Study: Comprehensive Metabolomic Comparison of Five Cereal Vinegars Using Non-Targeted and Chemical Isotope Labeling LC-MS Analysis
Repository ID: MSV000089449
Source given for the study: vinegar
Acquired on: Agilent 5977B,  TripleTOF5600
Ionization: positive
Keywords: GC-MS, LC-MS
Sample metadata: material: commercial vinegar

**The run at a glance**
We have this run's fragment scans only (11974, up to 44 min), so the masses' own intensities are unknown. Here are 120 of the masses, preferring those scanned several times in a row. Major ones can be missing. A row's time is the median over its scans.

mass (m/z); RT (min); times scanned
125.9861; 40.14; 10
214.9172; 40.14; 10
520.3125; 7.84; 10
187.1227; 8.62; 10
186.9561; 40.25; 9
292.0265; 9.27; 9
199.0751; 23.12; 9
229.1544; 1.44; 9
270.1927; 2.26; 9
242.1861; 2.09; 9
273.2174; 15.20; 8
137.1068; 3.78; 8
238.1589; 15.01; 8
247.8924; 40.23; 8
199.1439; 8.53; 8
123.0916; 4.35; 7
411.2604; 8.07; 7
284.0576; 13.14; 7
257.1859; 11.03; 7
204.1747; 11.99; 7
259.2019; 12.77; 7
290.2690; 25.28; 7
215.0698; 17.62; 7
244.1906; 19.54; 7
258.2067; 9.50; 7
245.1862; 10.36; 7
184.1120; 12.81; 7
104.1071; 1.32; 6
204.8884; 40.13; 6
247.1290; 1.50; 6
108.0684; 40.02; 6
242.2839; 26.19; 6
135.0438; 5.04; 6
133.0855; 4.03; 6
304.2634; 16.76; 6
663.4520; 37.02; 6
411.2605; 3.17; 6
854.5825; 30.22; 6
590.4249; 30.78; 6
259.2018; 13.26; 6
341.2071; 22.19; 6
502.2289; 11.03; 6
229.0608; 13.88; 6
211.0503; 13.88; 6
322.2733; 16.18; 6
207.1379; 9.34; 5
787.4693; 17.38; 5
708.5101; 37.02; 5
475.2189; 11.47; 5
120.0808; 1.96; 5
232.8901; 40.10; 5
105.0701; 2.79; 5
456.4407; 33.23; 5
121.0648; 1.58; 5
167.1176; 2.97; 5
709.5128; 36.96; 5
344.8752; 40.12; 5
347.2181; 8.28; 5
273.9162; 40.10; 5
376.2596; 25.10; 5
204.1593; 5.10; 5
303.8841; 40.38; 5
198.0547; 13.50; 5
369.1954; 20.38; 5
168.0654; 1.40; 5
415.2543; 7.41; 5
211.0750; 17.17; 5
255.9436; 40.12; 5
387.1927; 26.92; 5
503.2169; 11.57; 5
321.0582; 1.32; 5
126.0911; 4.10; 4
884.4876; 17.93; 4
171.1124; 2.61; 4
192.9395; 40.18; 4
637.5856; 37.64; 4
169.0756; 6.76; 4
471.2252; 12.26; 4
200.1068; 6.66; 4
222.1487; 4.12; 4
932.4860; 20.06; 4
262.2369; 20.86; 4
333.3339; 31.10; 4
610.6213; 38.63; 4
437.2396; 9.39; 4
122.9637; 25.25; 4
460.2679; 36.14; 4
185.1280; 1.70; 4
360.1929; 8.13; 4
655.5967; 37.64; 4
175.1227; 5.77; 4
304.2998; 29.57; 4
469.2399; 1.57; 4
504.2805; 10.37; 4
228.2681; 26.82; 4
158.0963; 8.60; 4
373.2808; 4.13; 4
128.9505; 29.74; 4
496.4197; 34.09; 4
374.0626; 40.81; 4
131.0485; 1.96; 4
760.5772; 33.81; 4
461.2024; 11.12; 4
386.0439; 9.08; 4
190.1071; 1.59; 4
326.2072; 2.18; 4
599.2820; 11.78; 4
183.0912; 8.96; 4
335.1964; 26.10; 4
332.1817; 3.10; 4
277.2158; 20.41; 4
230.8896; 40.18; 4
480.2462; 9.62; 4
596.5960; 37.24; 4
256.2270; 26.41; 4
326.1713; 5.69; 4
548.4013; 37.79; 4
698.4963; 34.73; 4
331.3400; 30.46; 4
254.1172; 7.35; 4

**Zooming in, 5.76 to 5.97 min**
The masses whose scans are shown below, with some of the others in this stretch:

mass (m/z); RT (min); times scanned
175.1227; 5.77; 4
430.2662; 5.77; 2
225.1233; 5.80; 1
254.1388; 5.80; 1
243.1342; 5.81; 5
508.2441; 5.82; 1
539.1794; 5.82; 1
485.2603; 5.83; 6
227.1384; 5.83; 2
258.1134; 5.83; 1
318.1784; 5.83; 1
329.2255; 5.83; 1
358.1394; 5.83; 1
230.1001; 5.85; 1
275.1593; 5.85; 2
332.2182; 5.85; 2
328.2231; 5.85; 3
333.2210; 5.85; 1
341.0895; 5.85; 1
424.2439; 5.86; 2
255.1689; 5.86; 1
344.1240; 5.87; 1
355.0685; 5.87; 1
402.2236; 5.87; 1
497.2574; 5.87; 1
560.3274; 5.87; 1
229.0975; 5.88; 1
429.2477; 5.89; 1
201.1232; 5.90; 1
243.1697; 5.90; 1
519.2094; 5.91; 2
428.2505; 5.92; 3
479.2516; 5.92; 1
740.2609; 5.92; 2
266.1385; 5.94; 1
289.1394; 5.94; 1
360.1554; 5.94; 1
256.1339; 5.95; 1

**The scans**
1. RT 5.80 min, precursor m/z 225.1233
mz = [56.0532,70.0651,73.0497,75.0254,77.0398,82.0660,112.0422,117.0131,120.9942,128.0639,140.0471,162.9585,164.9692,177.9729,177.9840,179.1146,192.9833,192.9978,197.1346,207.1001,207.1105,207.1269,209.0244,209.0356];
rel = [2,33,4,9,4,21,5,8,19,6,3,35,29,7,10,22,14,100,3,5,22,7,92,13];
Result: Ion formula C11H17N2O3+; adduct and structure open. This ion alone may not settle the call. Some main peaks are unassigned, so the spectrum may be mixed.

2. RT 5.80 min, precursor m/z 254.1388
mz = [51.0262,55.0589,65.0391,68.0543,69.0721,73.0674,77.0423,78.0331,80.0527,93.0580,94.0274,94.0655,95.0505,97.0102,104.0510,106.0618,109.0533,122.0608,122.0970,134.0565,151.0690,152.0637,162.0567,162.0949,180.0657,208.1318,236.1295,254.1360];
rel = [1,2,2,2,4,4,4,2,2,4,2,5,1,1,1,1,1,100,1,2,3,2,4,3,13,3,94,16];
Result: Ion C13H20NO4+, likely [M+H]+ of C13H19NO4; structure open. (p = 0.95).
Peak formulas, by exact mass:
- 94.0655 C6H8N+
- 122.0608 C7H8NO+
- 180.0657 C9H10NO3+ (C4H10O lost)
- 236.1295 C13H18NO3+ (H2O lost)
- 254.1360 C13H20NO4+ precursor

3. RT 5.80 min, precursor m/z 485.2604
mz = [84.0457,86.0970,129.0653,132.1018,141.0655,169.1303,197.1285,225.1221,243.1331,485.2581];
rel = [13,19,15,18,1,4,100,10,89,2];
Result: Ion formula probably C22H37N4O8+. (p = 0.90). Likely class: Carboxylic acids and derivatives.
Peak formulas, by exact mass:
- 86.0970 C5H12N+
- 129.0653 C5H9N2O2+
- 132.1018 C6H14NO2+
- 197.1285 C10H17N2O2+
- 225.1221 C11H17N2O3+
- 243.1331 C11H19N2O4+
- 485.2581 C22H37N4O8+ precursor

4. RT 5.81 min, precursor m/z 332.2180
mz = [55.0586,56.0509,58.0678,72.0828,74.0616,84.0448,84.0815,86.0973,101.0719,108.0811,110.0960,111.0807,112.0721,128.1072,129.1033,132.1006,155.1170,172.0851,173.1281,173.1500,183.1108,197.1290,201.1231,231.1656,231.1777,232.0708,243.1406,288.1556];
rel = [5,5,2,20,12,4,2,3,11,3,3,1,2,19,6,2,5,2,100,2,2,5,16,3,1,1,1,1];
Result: Ion C15H30N3O5+, likely [M+H]+ of C15H29N3O5; structure open. (p = 0.97).
Peak formulas, by exact mass:
- 84.0448 C4H6NO+
- 101.0719 C4H9N2O+
- 128.1072 C7H14NO+
- 129.1033 C6H13N2O+
- 155.1170 C8H15N2O+
- 173.1281 C8H17N2O2+
- 197.1290 C10H17N2O2+
- 201.1231 C9H17N2O3+
Candidates for C15H29N3O5 [M+H]+, with the chance of each:
- Thr-Val-Leu, CC(C)CC(NC(=O)C(NC(=O)C(N)C(C)O)C(C)C)C(=O)O (0.21)
- Thr-Val-Ile, CCC(C)C(NC(=O)C(NC(=O)C(N)C(C)O)C(C)C)C(=O)O (0.09)
- none of these (0.70)

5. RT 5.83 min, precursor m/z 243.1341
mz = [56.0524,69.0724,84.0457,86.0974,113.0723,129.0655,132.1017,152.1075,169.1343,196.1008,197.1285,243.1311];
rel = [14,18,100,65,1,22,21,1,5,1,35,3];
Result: Ion C11H19N2O4+, likely [M+H]+ of C11H18N2O4; structure open. (p = 0.82). Likely class: Carboxylic acids and derivatives.
Peak formulas, by exact mass:
- 86.0974 C5H12N+
- 129.0655 C5H9N2O2+
- 132.1017 C6H14NO2+
- 169.1343 C9H17N2O+ (C2H2O3 lost)
- 197.1285 C10H17N2O2+ (CH2O2 lost)
Candidates for C11H18N2O4 [M+H]+, with the chance of each:
- 3-(5-butan-2-yl-3,6-dioxopiperazin-2-yl)propanoic acid, CCC(C)C1NC(=O)C(CCC(=O)O)NC1=O (0.04)
- PyroglutamylIsoleucine, CCC(C)C(NC(=O)C1CCC(=O)N1)C(=O)O (0.04)
- Pyroglutamylleucine, CC(C)CC(NC(=O)C1CCC(=O)N1)C(=O)O (0.04)
- none of these (0.88)

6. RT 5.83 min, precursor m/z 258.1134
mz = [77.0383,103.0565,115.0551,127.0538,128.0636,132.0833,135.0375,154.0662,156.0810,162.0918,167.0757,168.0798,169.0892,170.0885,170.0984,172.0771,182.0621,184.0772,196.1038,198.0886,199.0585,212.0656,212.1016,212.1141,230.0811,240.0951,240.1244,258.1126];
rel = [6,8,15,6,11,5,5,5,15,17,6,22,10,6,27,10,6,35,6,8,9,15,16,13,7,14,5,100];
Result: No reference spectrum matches. No confident formula. By mass alone: 156.0810 C11H10N+, 127.0538 C10H7+, 115.0551 C9H7+, 77.0383 C6H5+.

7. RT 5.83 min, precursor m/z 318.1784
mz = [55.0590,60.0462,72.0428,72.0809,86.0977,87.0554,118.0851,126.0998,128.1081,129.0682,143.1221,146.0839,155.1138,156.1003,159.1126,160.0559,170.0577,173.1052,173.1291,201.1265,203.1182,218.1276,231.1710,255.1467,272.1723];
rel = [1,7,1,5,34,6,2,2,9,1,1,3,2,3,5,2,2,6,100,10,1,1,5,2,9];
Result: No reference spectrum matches. No confident formula. By mass alone: 128.1081 C7H14NO+, 87.0554 C3H7N2O+, 86.0977 C5H12N+.

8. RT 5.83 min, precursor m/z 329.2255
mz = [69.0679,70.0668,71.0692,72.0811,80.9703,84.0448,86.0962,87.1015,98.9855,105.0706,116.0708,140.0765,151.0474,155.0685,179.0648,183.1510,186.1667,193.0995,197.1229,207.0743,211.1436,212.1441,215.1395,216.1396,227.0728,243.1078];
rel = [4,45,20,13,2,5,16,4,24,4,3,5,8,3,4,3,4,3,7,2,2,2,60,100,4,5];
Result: Tentatively CCC(C)C(NC(=O)C1CCCN1C(=O)C(N)C(C)C)C(=O)O or a related isomer (C16H29N3O4, [M+H]+). What was isolated is the M+1 isotope of that ion. (p = 0.51)

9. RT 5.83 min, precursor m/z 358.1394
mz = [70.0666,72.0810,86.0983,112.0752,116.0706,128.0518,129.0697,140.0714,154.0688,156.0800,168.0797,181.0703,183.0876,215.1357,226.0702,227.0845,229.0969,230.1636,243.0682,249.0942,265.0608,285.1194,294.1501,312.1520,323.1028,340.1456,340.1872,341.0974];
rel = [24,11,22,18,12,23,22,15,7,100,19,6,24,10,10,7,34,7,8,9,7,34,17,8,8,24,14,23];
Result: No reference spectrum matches. No confident formula. Losses from the precursor: C5H7NO3 to 229.0969. By mass alone: 140.0714 C7H10NO2+, 129.0697 C10H9+, 116.0706 C5H10NO2+, 72.0810 C4H10N+.

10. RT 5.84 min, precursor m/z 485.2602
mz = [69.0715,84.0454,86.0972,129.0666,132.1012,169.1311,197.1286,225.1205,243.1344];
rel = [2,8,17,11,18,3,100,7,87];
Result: Ion formula probably C22H37N4O8+. (p = 0.90). Likely class: Carboxylic acids and derivatives.
Peak formulas, by exact mass:
- 84.0454 C4H6NO+
- 86.0972 C5H12N+
- 129.0666 C5H9N2O2+
- 132.1012 C6H14NO2+
- 197.1286 C10H17N2O2+
- 225.1205 C6H17N4O5+
- 243.1344 C11H19N2O4+

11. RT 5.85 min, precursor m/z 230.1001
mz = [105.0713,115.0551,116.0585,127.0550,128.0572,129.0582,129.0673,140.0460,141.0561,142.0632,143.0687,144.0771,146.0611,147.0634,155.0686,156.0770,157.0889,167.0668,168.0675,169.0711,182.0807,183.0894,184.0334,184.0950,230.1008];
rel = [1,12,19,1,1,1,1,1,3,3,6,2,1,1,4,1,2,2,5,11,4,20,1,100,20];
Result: Ion formula C13H13N2O2+; adduct and structure open. What was isolated is the M+1 isotope of that ion.

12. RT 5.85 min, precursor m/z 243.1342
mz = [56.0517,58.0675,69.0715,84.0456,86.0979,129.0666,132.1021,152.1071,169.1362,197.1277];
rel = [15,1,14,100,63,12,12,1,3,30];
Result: Ion C11H19N2O4+, likely [M+H]+ of C11H18N2O4; structure open. (p = 0.82). Likely class: Carboxylic acids and derivatives.
Peak formulas, by exact mass:
- 84.0456 C4H6NO+
- 129.0666 C5H9N2O2+
- 132.1021 C6H14NO2+
- 197.1277 C10H17N2O2+ (CH2O2 lost)
Candidates for C11H18N2O4 [M+H]+, with the chance of each:
- 3-(5-butan-2-yl-3,6-dioxopiperazin-2-yl)propanoic acid, CCC(C)C1NC(=O)C(CCC(=O)O)NC1=O (0.04)
- PyroglutamylIsoleucine, CCC(C)C(NC(=O)C1CCC(=O)N1)C(=O)O (0.04)
- Pyroglutamylleucine, CC(C)CC(NC(=O)C1CCC(=O)N1)C(=O)O (0.04)
- none of these (0.88)

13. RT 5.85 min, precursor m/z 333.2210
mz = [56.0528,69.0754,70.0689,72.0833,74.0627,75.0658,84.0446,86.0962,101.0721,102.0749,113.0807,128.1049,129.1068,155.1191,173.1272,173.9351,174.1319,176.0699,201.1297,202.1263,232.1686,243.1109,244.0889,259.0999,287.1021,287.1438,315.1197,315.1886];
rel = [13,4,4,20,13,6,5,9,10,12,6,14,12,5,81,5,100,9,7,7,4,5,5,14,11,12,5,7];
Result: Ion formula probably C15H30N3O5+. What was isolated is the M+1 isotope of that ion.

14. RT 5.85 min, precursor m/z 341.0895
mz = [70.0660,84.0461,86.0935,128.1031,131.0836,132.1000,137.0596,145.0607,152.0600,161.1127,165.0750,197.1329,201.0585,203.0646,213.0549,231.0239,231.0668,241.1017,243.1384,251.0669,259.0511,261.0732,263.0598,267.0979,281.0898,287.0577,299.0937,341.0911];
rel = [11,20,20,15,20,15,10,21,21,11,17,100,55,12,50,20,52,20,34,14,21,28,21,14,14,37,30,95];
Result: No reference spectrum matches. No confident formula. Losses from the precursor: 3 H2O to 287.0577. By mass alone: 145.0607 C5H9N2O3+, 70.0660 C4H8N+.

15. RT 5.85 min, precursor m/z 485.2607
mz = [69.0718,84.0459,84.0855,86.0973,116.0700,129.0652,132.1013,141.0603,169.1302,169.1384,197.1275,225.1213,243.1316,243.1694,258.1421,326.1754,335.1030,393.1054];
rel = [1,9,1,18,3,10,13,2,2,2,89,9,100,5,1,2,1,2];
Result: Ion formula probably C22H37N4O8+. (p = 0.90). Likely class: Carboxylic acids and derivatives.
Peak formulas, by exact mass:
- 86.0973 C5H12N+
- 129.0652 C5H9N2O2+
- 132.1013 C6H14NO2+
- 197.1275 C10H17N2O2+
- 243.1316 C6H19N4O6+
- 243.1694 C12H23N2O3+

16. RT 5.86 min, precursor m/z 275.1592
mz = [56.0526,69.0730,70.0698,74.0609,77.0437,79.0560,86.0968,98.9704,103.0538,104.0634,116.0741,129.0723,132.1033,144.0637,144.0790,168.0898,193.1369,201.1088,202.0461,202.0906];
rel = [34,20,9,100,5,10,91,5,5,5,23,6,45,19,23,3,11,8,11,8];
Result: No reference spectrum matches. No confident formula. By mass alone: 86.0968 C5H12N+, 74.0609 C3H8NO+.

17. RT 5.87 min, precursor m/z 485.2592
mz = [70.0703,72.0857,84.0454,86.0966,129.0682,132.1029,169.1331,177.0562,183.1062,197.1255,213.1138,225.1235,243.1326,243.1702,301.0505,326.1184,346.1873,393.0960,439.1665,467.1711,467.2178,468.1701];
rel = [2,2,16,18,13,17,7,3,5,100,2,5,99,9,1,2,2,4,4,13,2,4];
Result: Ion formula probably C22H37N4O8+. (p = 0.90).
Peak formulas, by exact mass:
- 84.0454 C4H6NO+
- 86.0966 C5H12N+
- 132.1029 C6H14NO2+
- 169.1331 C9H17N2O+
- 197.1255 C5H17N4O4+
- 225.1235 C11H17N2O3+
- 243.1326 C11H19N2O4+
- 243.1702 C12H23N2O3+

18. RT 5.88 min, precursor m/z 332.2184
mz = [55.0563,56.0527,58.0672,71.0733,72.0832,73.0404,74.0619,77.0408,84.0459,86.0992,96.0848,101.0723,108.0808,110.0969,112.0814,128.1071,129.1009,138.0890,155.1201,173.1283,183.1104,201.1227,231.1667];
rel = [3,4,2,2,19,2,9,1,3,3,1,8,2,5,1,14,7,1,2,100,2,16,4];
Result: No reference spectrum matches. Candidate ion formulas, none certain: C15H30N3O5+, score 0.08.

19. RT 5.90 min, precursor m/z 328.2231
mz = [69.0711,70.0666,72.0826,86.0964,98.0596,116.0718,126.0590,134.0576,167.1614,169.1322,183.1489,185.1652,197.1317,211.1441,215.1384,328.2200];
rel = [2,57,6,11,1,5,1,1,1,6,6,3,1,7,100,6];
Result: Ion C16H30N3O4+, likely [M+H]+ of C16H29N3O4; structure open. (p = 0.99).
Peak formulas, by exact mass:
- 86.0964 C5H12N+
- 116.0718 C5H10NO2+
- 183.1489 C10H19N2O+
- 211.1441 C11H19N2O2+
- 215.1384 C10H19N2O3+
- 328.2200 C16H30N3O4+ precursor
Candidates for C16H29N3O4 [M+H]+, with the chance of each:
- Ile-Pro-Val, CCC(C)C(N)C(=O)N1CCCC1C(=O)NC(C(=O)O)C(C)C (0.28)
- Leu-Pro-Val, CC(C)CC(N)C(=O)N1CCCC1C(=O)NC(C(=O)O)C(C)C (0.10)
- CCC(C)C(NC(=O)C1CCCN1C(=O)C(N)C(C)C)C(=O)O (0.03)
- none of these (0.59)

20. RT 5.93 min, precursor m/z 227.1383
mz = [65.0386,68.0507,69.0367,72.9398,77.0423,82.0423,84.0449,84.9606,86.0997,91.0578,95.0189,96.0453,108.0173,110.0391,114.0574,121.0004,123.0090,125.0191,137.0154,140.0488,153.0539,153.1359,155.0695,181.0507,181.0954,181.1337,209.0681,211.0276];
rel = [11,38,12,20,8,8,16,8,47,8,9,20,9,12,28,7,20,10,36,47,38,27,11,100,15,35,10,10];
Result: Ion formula probably C11H19N2O3+. This ion alone may not settle the call. Some main peaks are unassigned, so the spectrum may be mixed.

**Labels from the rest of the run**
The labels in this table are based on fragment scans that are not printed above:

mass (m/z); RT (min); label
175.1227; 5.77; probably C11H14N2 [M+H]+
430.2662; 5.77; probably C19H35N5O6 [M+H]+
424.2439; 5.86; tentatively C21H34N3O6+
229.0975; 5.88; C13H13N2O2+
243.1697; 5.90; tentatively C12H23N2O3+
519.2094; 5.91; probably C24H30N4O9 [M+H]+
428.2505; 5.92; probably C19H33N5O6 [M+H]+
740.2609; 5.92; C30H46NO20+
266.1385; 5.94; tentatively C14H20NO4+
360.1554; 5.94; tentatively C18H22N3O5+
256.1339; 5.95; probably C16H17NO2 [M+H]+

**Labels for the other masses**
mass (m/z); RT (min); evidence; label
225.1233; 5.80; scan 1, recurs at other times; probably C11H17N2O3+ (the spectrum may be mixed) (perhaps background, or a peak's tail)
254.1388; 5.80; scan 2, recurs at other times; probably C13H19NO4 [M+H]+ (perhaps background, or a peak's tail)
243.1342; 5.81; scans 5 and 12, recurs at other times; probably C11H18N2O4 [M+H]+ (perhaps background, or a peak's tail)
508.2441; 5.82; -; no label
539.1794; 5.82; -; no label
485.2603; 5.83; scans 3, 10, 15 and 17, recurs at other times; tentatively C22H37N4O8+ (perhaps background, or a peak's tail)
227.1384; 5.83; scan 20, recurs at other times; tentatively C11H19N2O3+ (the spectrum may be mixed) (perhaps background, or a peak's tail)
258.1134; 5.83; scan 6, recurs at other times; no label (perhaps background, or a peak's tail)
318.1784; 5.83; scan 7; no label
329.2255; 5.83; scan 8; perhaps an isotope peak of C16H30N3O4+
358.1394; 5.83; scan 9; no label
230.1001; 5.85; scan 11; perhaps an isotope peak of C13H13N2O2+
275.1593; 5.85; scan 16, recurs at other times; no label (perhaps background, or a peak's tail)
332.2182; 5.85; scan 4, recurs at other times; probably C15H29N3O5 [M+H]+ (perhaps background, or a peak's tail)
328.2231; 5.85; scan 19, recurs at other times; probably C16H29N3O4 [M+H]+ (perhaps background, or a peak's tail)
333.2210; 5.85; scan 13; perhaps an isotope peak of C15H30N3O5+
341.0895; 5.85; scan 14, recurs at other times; no label (perhaps background, or a peak's tail)
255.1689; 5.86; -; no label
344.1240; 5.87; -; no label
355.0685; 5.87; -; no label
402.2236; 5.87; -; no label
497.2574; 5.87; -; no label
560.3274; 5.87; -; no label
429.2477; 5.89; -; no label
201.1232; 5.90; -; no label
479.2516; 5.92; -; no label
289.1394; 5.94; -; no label